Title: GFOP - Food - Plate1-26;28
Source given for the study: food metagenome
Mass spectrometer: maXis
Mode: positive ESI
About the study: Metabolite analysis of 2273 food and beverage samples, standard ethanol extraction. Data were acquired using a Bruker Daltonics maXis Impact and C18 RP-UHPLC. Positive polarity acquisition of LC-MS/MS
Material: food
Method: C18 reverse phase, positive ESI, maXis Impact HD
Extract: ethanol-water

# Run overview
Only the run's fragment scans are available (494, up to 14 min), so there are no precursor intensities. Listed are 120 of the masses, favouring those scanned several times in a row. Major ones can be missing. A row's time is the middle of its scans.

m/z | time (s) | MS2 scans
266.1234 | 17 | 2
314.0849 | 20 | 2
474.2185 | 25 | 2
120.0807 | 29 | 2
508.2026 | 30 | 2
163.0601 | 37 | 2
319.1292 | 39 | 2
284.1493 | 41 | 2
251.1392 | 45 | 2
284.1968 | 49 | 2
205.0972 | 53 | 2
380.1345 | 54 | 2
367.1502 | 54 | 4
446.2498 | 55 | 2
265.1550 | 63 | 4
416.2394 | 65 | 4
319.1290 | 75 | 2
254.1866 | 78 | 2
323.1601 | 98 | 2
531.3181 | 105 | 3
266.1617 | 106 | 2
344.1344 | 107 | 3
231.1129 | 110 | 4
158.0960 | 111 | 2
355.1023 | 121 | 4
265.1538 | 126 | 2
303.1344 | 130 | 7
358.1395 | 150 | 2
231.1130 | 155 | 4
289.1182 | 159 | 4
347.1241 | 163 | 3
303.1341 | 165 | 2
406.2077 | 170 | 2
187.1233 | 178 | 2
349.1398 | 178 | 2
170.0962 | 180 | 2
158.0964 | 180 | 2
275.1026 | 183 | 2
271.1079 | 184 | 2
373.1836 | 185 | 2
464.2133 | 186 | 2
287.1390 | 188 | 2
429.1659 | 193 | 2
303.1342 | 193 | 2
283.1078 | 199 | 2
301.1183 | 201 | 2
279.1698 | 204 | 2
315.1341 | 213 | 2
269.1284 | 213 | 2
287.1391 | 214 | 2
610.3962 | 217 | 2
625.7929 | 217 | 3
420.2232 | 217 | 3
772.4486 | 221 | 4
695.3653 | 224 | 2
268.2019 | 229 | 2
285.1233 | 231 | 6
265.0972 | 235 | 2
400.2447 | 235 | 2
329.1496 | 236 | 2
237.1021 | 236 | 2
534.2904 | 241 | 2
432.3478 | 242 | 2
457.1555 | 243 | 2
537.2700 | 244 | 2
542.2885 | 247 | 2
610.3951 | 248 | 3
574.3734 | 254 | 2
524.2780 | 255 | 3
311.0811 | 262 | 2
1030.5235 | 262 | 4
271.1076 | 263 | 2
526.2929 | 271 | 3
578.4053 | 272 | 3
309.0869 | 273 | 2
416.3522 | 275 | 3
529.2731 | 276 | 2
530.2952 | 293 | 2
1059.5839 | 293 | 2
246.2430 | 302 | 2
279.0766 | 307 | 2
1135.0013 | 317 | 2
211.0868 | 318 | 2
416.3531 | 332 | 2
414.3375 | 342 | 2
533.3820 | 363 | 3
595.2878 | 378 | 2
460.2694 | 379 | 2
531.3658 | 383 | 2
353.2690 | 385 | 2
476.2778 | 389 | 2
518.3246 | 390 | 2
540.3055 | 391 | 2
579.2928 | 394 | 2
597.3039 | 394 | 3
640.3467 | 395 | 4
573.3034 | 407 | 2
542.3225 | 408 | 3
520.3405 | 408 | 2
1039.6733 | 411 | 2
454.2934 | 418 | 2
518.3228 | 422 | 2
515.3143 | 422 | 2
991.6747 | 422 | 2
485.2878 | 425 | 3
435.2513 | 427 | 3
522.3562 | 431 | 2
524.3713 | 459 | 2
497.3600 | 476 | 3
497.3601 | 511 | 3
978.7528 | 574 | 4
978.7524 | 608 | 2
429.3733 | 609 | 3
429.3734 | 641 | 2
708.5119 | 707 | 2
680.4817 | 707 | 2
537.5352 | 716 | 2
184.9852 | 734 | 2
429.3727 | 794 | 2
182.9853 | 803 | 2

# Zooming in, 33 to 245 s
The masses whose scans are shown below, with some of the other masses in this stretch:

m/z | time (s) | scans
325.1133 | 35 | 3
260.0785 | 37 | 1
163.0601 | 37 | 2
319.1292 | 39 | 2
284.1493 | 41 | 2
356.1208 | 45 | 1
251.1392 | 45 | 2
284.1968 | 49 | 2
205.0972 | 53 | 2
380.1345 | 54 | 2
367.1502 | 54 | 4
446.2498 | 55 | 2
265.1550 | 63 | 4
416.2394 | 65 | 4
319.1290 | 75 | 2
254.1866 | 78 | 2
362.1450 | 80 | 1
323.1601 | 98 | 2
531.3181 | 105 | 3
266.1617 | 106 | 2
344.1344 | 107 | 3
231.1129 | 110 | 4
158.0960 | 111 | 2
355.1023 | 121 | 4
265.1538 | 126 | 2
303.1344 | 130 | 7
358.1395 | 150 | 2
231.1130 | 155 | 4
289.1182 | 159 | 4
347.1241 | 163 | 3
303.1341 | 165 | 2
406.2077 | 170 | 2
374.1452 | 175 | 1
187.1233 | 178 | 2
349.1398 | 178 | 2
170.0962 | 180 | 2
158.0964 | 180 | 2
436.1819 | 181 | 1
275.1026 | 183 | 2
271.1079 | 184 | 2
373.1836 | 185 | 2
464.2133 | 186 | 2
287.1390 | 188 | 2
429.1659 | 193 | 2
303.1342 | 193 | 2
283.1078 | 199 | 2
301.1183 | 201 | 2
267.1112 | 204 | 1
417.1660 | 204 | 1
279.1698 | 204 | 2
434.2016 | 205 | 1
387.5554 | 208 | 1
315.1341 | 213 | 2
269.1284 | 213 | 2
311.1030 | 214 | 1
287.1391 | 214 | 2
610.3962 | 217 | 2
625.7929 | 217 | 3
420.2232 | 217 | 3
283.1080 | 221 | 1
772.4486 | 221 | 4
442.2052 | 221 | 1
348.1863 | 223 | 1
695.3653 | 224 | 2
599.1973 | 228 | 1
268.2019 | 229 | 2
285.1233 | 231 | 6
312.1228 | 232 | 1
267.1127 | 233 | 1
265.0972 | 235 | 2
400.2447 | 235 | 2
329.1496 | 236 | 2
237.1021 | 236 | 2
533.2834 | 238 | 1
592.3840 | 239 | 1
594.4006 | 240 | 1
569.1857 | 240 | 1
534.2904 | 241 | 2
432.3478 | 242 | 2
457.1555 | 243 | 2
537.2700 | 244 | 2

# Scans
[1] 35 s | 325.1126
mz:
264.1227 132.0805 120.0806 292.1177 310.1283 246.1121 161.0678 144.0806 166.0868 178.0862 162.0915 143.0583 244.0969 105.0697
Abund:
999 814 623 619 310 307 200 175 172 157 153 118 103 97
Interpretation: Fragments with one fitting formula: 144.0806 C10H10N+, 132.0805 C9H10N+, 120.0806 C8H10N+, 105.0697 C8H9+. Formula: undetermined. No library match.

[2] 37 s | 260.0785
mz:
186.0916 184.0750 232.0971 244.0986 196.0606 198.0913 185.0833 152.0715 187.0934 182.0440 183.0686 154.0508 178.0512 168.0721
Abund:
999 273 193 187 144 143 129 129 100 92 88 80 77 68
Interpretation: Formula: undetermined. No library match.

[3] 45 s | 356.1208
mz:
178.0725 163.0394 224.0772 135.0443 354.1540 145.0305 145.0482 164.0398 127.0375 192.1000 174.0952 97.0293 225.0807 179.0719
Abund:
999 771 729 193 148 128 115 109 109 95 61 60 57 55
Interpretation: Tentative composition C13H18N5O7+.
Candidates for C13H17N5O7 [M+H]+, with the chance of each: CC(Nc1nc(O)c2ncn(C3OC(CO)C(O)C3O)c2n1)C(=O)O: 0.46 | none of these: 0.54
Peak formulas, by exact mass: 97.0293: C5H5O2+ | 127.0375: C4H5N3O2+• | 135.0443: C8H7O2+ | 163.0394: C9H7O3+ (C4H11N5O4 lost) | 178.0725: C7H8N5O+ (C6H10O6 lost) | 224.0772: C8H10N5O3+ (C5H8O4 lost)

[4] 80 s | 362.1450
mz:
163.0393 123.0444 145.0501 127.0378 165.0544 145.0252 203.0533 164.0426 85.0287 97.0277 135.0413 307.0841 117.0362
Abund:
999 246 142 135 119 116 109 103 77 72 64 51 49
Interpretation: Likely formula C15H20O9 ([M+NH4]+, ion C15H24NO9+).
Candidates for C15H20O9 [M+NH4]+, with the chance of each: O=C(C=Cc1ccc(O)c(O)c1)OCC(O)C(O)C(O)C(O)CO (in silico): 0.18 | none of these: 0.82
Peak formulas, by exact mass: 85.0287: C4H5O2+ | 97.0277: C5H5O2+ | 123.0444: C7H7O2+ | 145.0501: C6H9O4+ | 163.0393: C9H7O3+ | 165.0544: C9H9O3+ (C6H15NO6 lost)

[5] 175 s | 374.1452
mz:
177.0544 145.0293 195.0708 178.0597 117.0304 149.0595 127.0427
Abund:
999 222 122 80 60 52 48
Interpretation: Likely formula C16H20O9 ([M+NH4]+, ion C16H24NO9+). This ion alone may not settle the call.
Peak formulas, by exact mass: 145.0293: C9H5O2+ | 149.0595: C9H9O2+ | 177.0544: C10H9O3+ (C6H15NO6 lost)

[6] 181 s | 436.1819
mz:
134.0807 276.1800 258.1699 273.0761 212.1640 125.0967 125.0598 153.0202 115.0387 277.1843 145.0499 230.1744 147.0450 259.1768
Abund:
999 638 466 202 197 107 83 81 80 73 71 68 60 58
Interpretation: Tentative composition C18H30NO11+. This ion alone may not settle the call.
Peak formulas, by exact mass: 115.0387: C5H7O3+ | 125.0598: C7H9O2+ | 125.0967: C8H13O+ | 145.0499: C6H9O4+ | 212.1640: C12H22NO2+ | 230.1744: C12H24NO3+ | 258.1699: C13H24NO4+ (C5H6O7 lost) | 273.0761: C15H13O5+ | 276.1800: C13H26NO5+ (C5H4O6 lost)

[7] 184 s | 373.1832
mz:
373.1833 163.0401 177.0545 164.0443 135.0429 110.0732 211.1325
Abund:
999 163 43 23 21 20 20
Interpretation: Tentative composition C16H30NaO8+. This ion alone may not settle the call.

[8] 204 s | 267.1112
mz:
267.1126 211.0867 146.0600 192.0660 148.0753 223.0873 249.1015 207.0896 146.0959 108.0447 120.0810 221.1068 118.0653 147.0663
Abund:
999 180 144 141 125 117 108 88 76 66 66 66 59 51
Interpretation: Likely formula C16H14N2O2 ([M+H]+, ion C16H15N2O2+).
Peak formulas, by exact mass: 108.0447: C6H6NO+ (C10H9NO lost) | 118.0653: C8H8N+ (C8H7NO2 lost) | 120.0810: C8H10N+ (C8H5NO2 lost) | 146.0600: C9H8NO+ (C7H7NO lost) | 146.0959: C10H12N+ (C6H3NO2 lost) | 148.0753: C9H10NO+ (C7H5NO lost) | 211.0867: C13H11N2O+ (C3H4O lost) | 221.1068: C15H13N2+ (CH2O2 lost) | 223.0873: C14H11N2O+ (C2H4O lost) | 249.1015: C16H13N2O+ (H2O lost) | 267.1126: C16H15N2O2+ (precursor)

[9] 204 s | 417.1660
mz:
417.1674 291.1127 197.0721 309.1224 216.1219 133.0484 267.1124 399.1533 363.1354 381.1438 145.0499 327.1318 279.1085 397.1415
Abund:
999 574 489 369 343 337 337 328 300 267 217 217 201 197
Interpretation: Tentative composition C21H25N2O7+.
Peak formulas, by exact mass: 133.0484: C5H9O4+ | 145.0499: C6H9O4+ | 216.1219: C10H18NO4+ | 267.1124: C16H15N2O2+ (C5H10O5 lost) | 291.1127: C18H15N2O2+ | 309.1224: C18H17N2O3+ (C3H8O4 lost) | 327.1318: C15H21NO7+• | 381.1438: C21H21N2O5+ (2 H2O lost) | 417.1674: C21H25N2O7+ (precursor)

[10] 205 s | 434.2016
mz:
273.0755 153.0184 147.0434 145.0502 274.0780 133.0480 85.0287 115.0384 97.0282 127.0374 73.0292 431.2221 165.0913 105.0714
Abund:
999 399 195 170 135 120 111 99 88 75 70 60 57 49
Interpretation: Composition C19H32NO10+; not identified further. Much of the strong signal is not assigned to this ion.

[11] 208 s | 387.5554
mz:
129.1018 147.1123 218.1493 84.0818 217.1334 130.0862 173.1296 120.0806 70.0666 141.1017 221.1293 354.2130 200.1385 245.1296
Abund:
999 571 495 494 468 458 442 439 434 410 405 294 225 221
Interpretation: Fragments with one fitting formula: 147.1123 C6H15N2O2+, 141.1017 C7H13N2O+, 130.0862 C6H12NO2+, 129.1018 C6H13N2O+, 120.0806 C8H10N+. Formula: undetermined. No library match.

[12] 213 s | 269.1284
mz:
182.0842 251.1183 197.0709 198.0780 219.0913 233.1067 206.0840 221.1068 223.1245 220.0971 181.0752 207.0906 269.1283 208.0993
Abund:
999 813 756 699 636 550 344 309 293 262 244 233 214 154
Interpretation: [M+H]+ of C16H16N2O2; a weak lead is 5-(9H-pyrido[3,4-b]indol-1-yl)pent-2-ene-1,5-diol, OCC=CCC(O)c1nccc2c1[nH]c1ccccc12 or something close to it. Class: Harmala alkaloids.
Candidates for C16H16N2O2 [M+H]+, with the chance of each: 5-(9H-pyrido[3,4-b]indol-1-yl)pent-2-ene-1,5-diol, OCC=CCC(O)c1nccc2c1[nH]c1ccccc12: 0.40 | [(2R,5S)-5-(9H-pyrido[3,4-b]indol-1-yl)oxolan-2-yl]methanol, OCC1CCC(c2nccc3c2[nH]c2ccccc23)O1: 0.08 | C=C(CO)CC(O)c1nccc2c1[nH]c1ccccc12 (in silico): 0.04 | none of these: 0.48
Peak formulas, by exact mass: 181.0752: C12H9N2+ (C4H8O2 lost) | 182.0842: C12H10N2+• | 197.0709: C12H9N2O+ (C4H8O lost) | 198.0780: C12H10N2O+• | 206.0840: C14H10N2+• | 207.0906: C14H11N2+ (C2H6O2 lost) | 208.0993: C14H12N2+• | 219.0913: C15H11N2+ | 221.1068: C15H13N2+ (CH4O2 lost) | 233.1067: C16H13N2+ (2 H2O lost) | 251.1183: C16H15N2O+ (H2O lost) | 269.1283: C16H17N2O2+ (precursor)

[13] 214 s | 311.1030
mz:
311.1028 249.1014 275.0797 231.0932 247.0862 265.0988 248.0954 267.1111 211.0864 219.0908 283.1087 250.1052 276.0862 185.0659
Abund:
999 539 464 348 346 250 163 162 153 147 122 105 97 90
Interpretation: Likely formula C17H14N2O4 ([M+H]+, ion C17H15N2O4+).

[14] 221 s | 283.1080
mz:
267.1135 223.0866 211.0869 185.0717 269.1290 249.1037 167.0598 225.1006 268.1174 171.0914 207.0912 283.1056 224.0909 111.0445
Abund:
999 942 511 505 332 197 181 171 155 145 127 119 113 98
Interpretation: Likely formula C16H14N2O3 ([M+H]+, ion C16H15N2O3+).
Peak formulas, by exact mass: 111.0445: C6H7O2+ (C10H8N2O lost) | 167.0598: C11H7N2+ (C5H8O3 lost) | 171.0914: C11H11N2+ (C5H4O3 lost) | 185.0717: C11H9N2O+ (C5H6O2 lost) | 207.0912: C14H11N2+ (C2H4O3 lost) | 211.0869: C13H11N2O+ (C3H4O2 lost) | 223.0866: C14H11N2O+ (C2H4O2 lost) | 283.1056: C16H15N2O3+ (precursor)

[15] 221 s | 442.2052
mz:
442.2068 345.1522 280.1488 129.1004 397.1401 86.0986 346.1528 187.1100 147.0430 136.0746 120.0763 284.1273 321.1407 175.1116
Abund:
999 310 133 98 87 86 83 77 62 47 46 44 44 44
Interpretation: Likely formula C19H33NO9 ([M+Na]+, ion C19H33NNaO9+). This scan alone may not settle the call.
Peak formulas, by exact mass: 136.0746: C8H10NO+ | 147.0430: C9H7O2+ | 175.1116: C12H15O+ | 187.1100: C11H16NaO+ | 284.1273: C17H18NO3+ | 345.1522: C14H26NaO8+ (C5H7NO lost) | 442.2068: C19H33NNaO9+ (precursor)

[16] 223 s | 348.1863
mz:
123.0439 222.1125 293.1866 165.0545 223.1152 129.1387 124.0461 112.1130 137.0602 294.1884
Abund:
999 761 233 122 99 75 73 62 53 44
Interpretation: Fragments with one fitting formula: 137.0602 C8H9O2+, 129.1387 C7H17N2+, 123.0439 C7H7O2+. Formula: undetermined. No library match.

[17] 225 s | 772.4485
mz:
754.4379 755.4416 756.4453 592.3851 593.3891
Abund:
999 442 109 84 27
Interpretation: Likely formula C39H65NO14 ([M+H]+, ion C39H66NO14+).
Peak formulas, by exact mass: 592.3851: C33H54NO8+ (C6H12O6 lost) | 754.4379: C39H64NO13+ (H2O lost)

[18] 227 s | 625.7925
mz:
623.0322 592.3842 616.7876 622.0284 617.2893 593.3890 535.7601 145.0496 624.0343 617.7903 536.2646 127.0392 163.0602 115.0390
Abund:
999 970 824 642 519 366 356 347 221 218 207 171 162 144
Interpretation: Fragments with one fitting formula: 163.0602 C6H11O5+, 145.0496 C6H9O4+, 127.0392 C6H7O3+, 115.0390 C5H7O3+. Formula: undetermined. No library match.

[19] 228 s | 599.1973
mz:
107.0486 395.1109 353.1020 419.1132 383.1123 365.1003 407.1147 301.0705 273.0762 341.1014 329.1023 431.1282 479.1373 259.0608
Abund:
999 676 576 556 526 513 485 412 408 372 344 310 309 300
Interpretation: Likely Phloretin + C-Hex, C-Hex, O=C(CCc1ccc(O)cc1)c1c(O)c(C2OC(CO)C(O)C(O)C2O)c(O)c(C2OC(CO)C(O)C(O)C2O)c1O (C27H34O15, [M+H]+).

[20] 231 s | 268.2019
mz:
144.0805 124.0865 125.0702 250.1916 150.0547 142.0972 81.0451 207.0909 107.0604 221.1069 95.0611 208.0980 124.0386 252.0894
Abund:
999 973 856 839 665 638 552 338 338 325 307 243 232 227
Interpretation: Likely CCCCCCCC(=O)NC(CO)Cc1cnc[nH]1 (C14H25N3O2, [M+H]+).
Candidates for C14H25N3O2 [M+H]+, with the chance of each: CCCCCCCC(=O)NC(CO)Cc1cnc[nH]1: 0.72 | none of these: 0.28
Peak formulas, by exact mass: 81.0451: C4H5N2+ (piece *Cc1cnc[nH]1) | 95.0611: C5H7N2+ (C9H19NO2 lost) | 107.0604: C6H7N2+ (C8H19NO2 lost) | 124.0386: C6H6NO2+ (C8H20N2 lost) | 124.0865: C6H10N3+ (C8H16O2 lost) | 125.0702: C6H9N2O+ (piece *C(CO)Cc1cnc[nH]1) | 142.0972: C6H12N3O+ (piece *NC(CO)Cc1cnc[nH]1) | 144.0805: C10H10N+ | 250.1916: C14H24N3O+ (H2O lost)

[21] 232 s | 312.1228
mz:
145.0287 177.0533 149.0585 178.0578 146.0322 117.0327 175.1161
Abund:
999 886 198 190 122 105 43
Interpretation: Formula candidates: C10H22N3O6S+, score 0.48. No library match.

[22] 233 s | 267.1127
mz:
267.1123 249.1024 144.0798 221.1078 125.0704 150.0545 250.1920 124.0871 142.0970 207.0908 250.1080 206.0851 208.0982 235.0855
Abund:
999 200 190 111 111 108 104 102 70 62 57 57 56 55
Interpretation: Likely formula C16H14N2O2 ([M+H]+, ion C16H15N2O2+).
Candidates for C16H14N2O2 [M+H]+, with the chance of each: OCc1ccc(C2=NCCc3c2[nH]c2ccccc32)o1 (in silico): 0.13 | none of these: 0.87
Peak formulas, by exact mass: 125.0704: C6H9N2O+ (C10H6O lost) | 144.0798: C10H10N+ (C6H5NO2 lost) | 150.0545: C8H8NO2+ (C8H7N lost) | 207.0908: C14H11N2+ (C2H4O2 lost) | 221.1078: C15H13N2+ (CH2O2 lost) | 235.0855: C15H11N2O+ (CH4O lost) | 249.1024: C16H13N2O+ (H2O lost) | 267.1123: C16H15N2O2+ (precursor)

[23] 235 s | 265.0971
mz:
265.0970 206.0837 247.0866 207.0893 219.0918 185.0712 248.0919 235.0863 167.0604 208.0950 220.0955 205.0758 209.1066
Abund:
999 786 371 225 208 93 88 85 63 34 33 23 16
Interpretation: Likely Perlolyrine, OCc1ccc(-c2nccc3c2[nH]c2ccccc23)o1 (C16H12N2O2, [M+H]+).
Candidates for C16H12N2O2 [M+H]+, with the chance of each: Perlolyrine, OCc1ccc(-c2nccc3c2[nH]c2ccccc23)o1: 0.74 | none of these: 0.26
Peak formulas, by exact mass: 167.0604: C11H7N2+ (piece *c1nccc2c1[nH]c1ccccc12) | 185.0712: C11H9N2O+ (C5H4O lost) | 206.0837: C14H10N2+• | 219.0918: C15H11N2+ (CH2O2 lost) | 235.0863: C15H11N2O+ (CH2O lost) | 247.0866: C16H11N2O+ (H2O lost) | 265.0970: C16H13N2O2+ (precursor)

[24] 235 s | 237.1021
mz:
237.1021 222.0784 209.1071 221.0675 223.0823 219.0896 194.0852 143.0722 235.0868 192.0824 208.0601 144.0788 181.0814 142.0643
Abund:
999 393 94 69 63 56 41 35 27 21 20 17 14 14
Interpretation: Likely formula C15H12N2O ([M+H]+, ion C15H13N2O+). This scan alone may not settle the call.
Peak formulas, by exact mass: 209.1071: C14H13N2+ (CO lost) | 222.0784: C14H10N2O+• | 237.1021: C15H13N2O+ (precursor)

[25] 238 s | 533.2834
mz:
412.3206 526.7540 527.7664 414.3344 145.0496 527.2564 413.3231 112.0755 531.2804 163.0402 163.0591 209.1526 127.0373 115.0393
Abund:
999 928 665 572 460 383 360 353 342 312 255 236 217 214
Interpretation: Fragments with one fitting formula: 145.0496 C6H9O4+, 115.0393 C5H7O3+, 112.0755 C6H10NO+. Formula: undetermined. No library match.

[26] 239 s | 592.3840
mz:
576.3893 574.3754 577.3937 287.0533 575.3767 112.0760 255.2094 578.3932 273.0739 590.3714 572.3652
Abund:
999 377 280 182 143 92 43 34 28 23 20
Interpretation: Tentative composition C33H54NO8+. This scan alone may not settle the call.

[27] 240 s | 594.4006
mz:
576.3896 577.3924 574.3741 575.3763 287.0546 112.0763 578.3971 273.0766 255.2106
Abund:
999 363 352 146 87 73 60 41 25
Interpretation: Tentative composition C33H56NO8+. Class: Steroids and steroid derivatives.
Peak formulas, by exact mass: 112.0763: C6H10NO+ | 287.0546: C15H11O6+ | 576.3896: C33H54NO7+ (H2O lost)

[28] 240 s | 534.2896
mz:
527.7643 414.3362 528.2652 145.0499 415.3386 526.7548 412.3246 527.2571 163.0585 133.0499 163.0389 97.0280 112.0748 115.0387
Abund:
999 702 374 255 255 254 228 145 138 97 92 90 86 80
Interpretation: Tentative composition C25H44NO11+. Much of the strong signal is not assigned to this ion.

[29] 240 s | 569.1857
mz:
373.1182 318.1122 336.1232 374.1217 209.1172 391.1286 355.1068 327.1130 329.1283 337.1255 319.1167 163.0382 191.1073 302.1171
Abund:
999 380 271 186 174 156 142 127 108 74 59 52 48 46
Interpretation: Tentative composition C26H33O14+. This scan alone may not settle the call.

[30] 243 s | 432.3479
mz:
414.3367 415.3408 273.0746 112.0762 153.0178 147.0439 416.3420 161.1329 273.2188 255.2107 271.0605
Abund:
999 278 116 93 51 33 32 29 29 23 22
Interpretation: [M+H]+ of C27H45NO3; a weak lead is CC1CNC2C(C)C3C(CC4C5CCC6CC(O)CCC6(C)C5CCC43C)OC2(O)C1 or something close to it. Class: Steroids and steroid derivatives.
Candidates for C27H45NO3 [M+H]+, with the chance of each: CC1CNC2C(C)C3C(CC4C5CCC6CC(O)CCC6(C)C5CCC43C)OC2(O)C1: 0.35 | CC1CNC2(CC1O)OC1CC3C4CCC5CC(O)CCC5(C)C4CCC3(C)C1C2C: 0.06 | Peimine, CC1CCC2N(C1)CC1C3CC4C(CC(O)C5CC(O)CCC54C)C3CCC1C2(C)O: 0.03 | none of these: 0.56
Peak formulas, by exact mass: 112.0762: C6H10NO+ | 414.3367: C27H44NO2+ (H2O lost)

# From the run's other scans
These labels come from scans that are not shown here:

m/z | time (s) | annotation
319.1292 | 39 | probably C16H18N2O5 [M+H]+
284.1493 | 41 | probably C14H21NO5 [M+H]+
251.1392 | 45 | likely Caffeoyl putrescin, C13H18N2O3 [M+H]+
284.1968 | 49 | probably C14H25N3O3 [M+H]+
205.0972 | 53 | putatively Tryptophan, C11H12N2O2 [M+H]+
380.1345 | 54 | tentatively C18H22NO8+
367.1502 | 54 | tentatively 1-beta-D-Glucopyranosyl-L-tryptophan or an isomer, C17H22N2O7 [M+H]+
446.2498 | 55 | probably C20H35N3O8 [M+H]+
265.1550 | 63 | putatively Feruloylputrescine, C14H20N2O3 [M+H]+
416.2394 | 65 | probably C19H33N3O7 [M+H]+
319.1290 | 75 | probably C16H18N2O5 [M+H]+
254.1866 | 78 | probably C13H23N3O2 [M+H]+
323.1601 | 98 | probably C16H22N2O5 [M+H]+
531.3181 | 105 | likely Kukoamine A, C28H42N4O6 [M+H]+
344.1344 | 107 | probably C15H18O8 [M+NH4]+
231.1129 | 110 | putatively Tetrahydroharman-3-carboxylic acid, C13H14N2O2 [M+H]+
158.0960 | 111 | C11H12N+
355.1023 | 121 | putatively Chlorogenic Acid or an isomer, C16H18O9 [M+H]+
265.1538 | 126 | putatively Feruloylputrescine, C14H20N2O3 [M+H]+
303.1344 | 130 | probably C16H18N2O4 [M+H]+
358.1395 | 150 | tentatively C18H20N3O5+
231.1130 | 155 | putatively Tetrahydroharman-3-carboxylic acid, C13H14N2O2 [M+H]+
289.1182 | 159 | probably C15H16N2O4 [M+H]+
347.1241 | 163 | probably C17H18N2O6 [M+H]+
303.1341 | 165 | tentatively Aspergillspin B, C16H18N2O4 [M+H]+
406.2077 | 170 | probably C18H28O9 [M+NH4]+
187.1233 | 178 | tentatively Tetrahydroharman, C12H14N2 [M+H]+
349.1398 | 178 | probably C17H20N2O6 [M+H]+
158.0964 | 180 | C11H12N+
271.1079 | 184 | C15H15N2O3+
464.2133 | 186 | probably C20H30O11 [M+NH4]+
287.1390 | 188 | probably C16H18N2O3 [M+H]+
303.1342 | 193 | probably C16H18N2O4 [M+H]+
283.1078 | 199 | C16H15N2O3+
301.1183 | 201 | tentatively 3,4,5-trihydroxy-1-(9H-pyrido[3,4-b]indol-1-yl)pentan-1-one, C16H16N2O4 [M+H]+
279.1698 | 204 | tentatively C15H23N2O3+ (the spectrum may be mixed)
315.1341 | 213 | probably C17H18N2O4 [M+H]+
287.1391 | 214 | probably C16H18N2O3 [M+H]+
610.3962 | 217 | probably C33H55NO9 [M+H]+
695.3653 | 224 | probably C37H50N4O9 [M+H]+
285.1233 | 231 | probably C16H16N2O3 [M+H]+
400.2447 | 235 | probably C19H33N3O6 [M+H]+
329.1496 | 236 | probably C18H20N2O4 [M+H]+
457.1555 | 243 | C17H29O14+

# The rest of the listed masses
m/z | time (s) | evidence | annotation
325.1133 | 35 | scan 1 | unassigned
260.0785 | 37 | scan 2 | unassigned
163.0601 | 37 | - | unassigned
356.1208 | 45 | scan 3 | tentatively C13H18N5O7+
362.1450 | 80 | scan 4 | probably C15H20O9 [M+NH4]+
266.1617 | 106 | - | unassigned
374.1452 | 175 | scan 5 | probably C16H20O9 [M+NH4]+
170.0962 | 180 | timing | probably [M+H-NH3]+ of the molecule that gives 187.1233 (tentatively Tetrahydroharman)
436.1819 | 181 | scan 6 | tentatively C18H30NO11+
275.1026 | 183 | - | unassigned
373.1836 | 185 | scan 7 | tentatively C16H30NaO8+
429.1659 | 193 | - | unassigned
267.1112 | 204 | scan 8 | probably C16H14N2O2 [M+H]+
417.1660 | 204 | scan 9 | tentatively C21H25N2O7+
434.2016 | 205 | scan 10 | probably C19H32NO10+ (the spectrum may be mixed)
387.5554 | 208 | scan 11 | unassigned
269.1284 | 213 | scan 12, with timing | tentatively 5-(9H-pyrido[3,4-b]indol-1-yl)pent-2-ene-1,5-diol or an isomer, C16H16N2O2 [M+H]+, though it may just be [M+H-H2O]+ of the molecule that gives 287.1391 (C16H18N2O3)
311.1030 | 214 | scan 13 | probably C17H14N2O4 [M+H]+
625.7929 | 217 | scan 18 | unassigned
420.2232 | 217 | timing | probably [M+H]+ of the molecule that gives 442.2052 (C19H33NO9)
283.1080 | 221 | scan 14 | probably C16H14N2O3 [M+H]+
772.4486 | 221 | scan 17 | probably C39H65NO14 [M+H]+
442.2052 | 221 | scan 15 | probably C19H33NO9 [M+Na]+
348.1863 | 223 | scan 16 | unassigned
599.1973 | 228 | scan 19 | likely Phloretin + C-Hex, C-Hex, C27H34O15 [M+H]+
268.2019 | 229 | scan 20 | likely CCCCCCCC(=O)NC(CO)Cc1cnc[nH]1, C14H25N3O2 [M+H]+
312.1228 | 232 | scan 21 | unassigned
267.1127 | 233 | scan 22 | probably C16H14N2O2 [M+H]+
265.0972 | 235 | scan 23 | likely Perlolyrine, C16H12N2O2 [M+H]+
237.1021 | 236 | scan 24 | probably C15H12N2O [M+H]+
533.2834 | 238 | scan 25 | unassigned
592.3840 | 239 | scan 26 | tentatively C33H54NO8+
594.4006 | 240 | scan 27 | tentatively C33H56NO8+
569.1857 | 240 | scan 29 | tentatively C26H33O14+
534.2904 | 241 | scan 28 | tentatively C25H44NO11+ (the spectrum may be mixed)
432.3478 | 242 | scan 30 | tentatively CC1CNC2C(C)C3C(CC4C5CCC6CC(O)CCC6(C)C5CCC43C)OC2(O)C1 or an isomer, C27H45NO3 [M+H]+
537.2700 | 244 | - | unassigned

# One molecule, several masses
- At 178 s, 2 masses probably come from one molecule, tentatively Tetrahydroharman (C12H14N2): 187.1233 [M+H]+ and 170.0962 [M+H-NH3]+.
- At 221 s, 2 masses probably come from one molecule, C19H33NO9: 442.2052 [M+Na]+ and 420.2232 [M+H]+.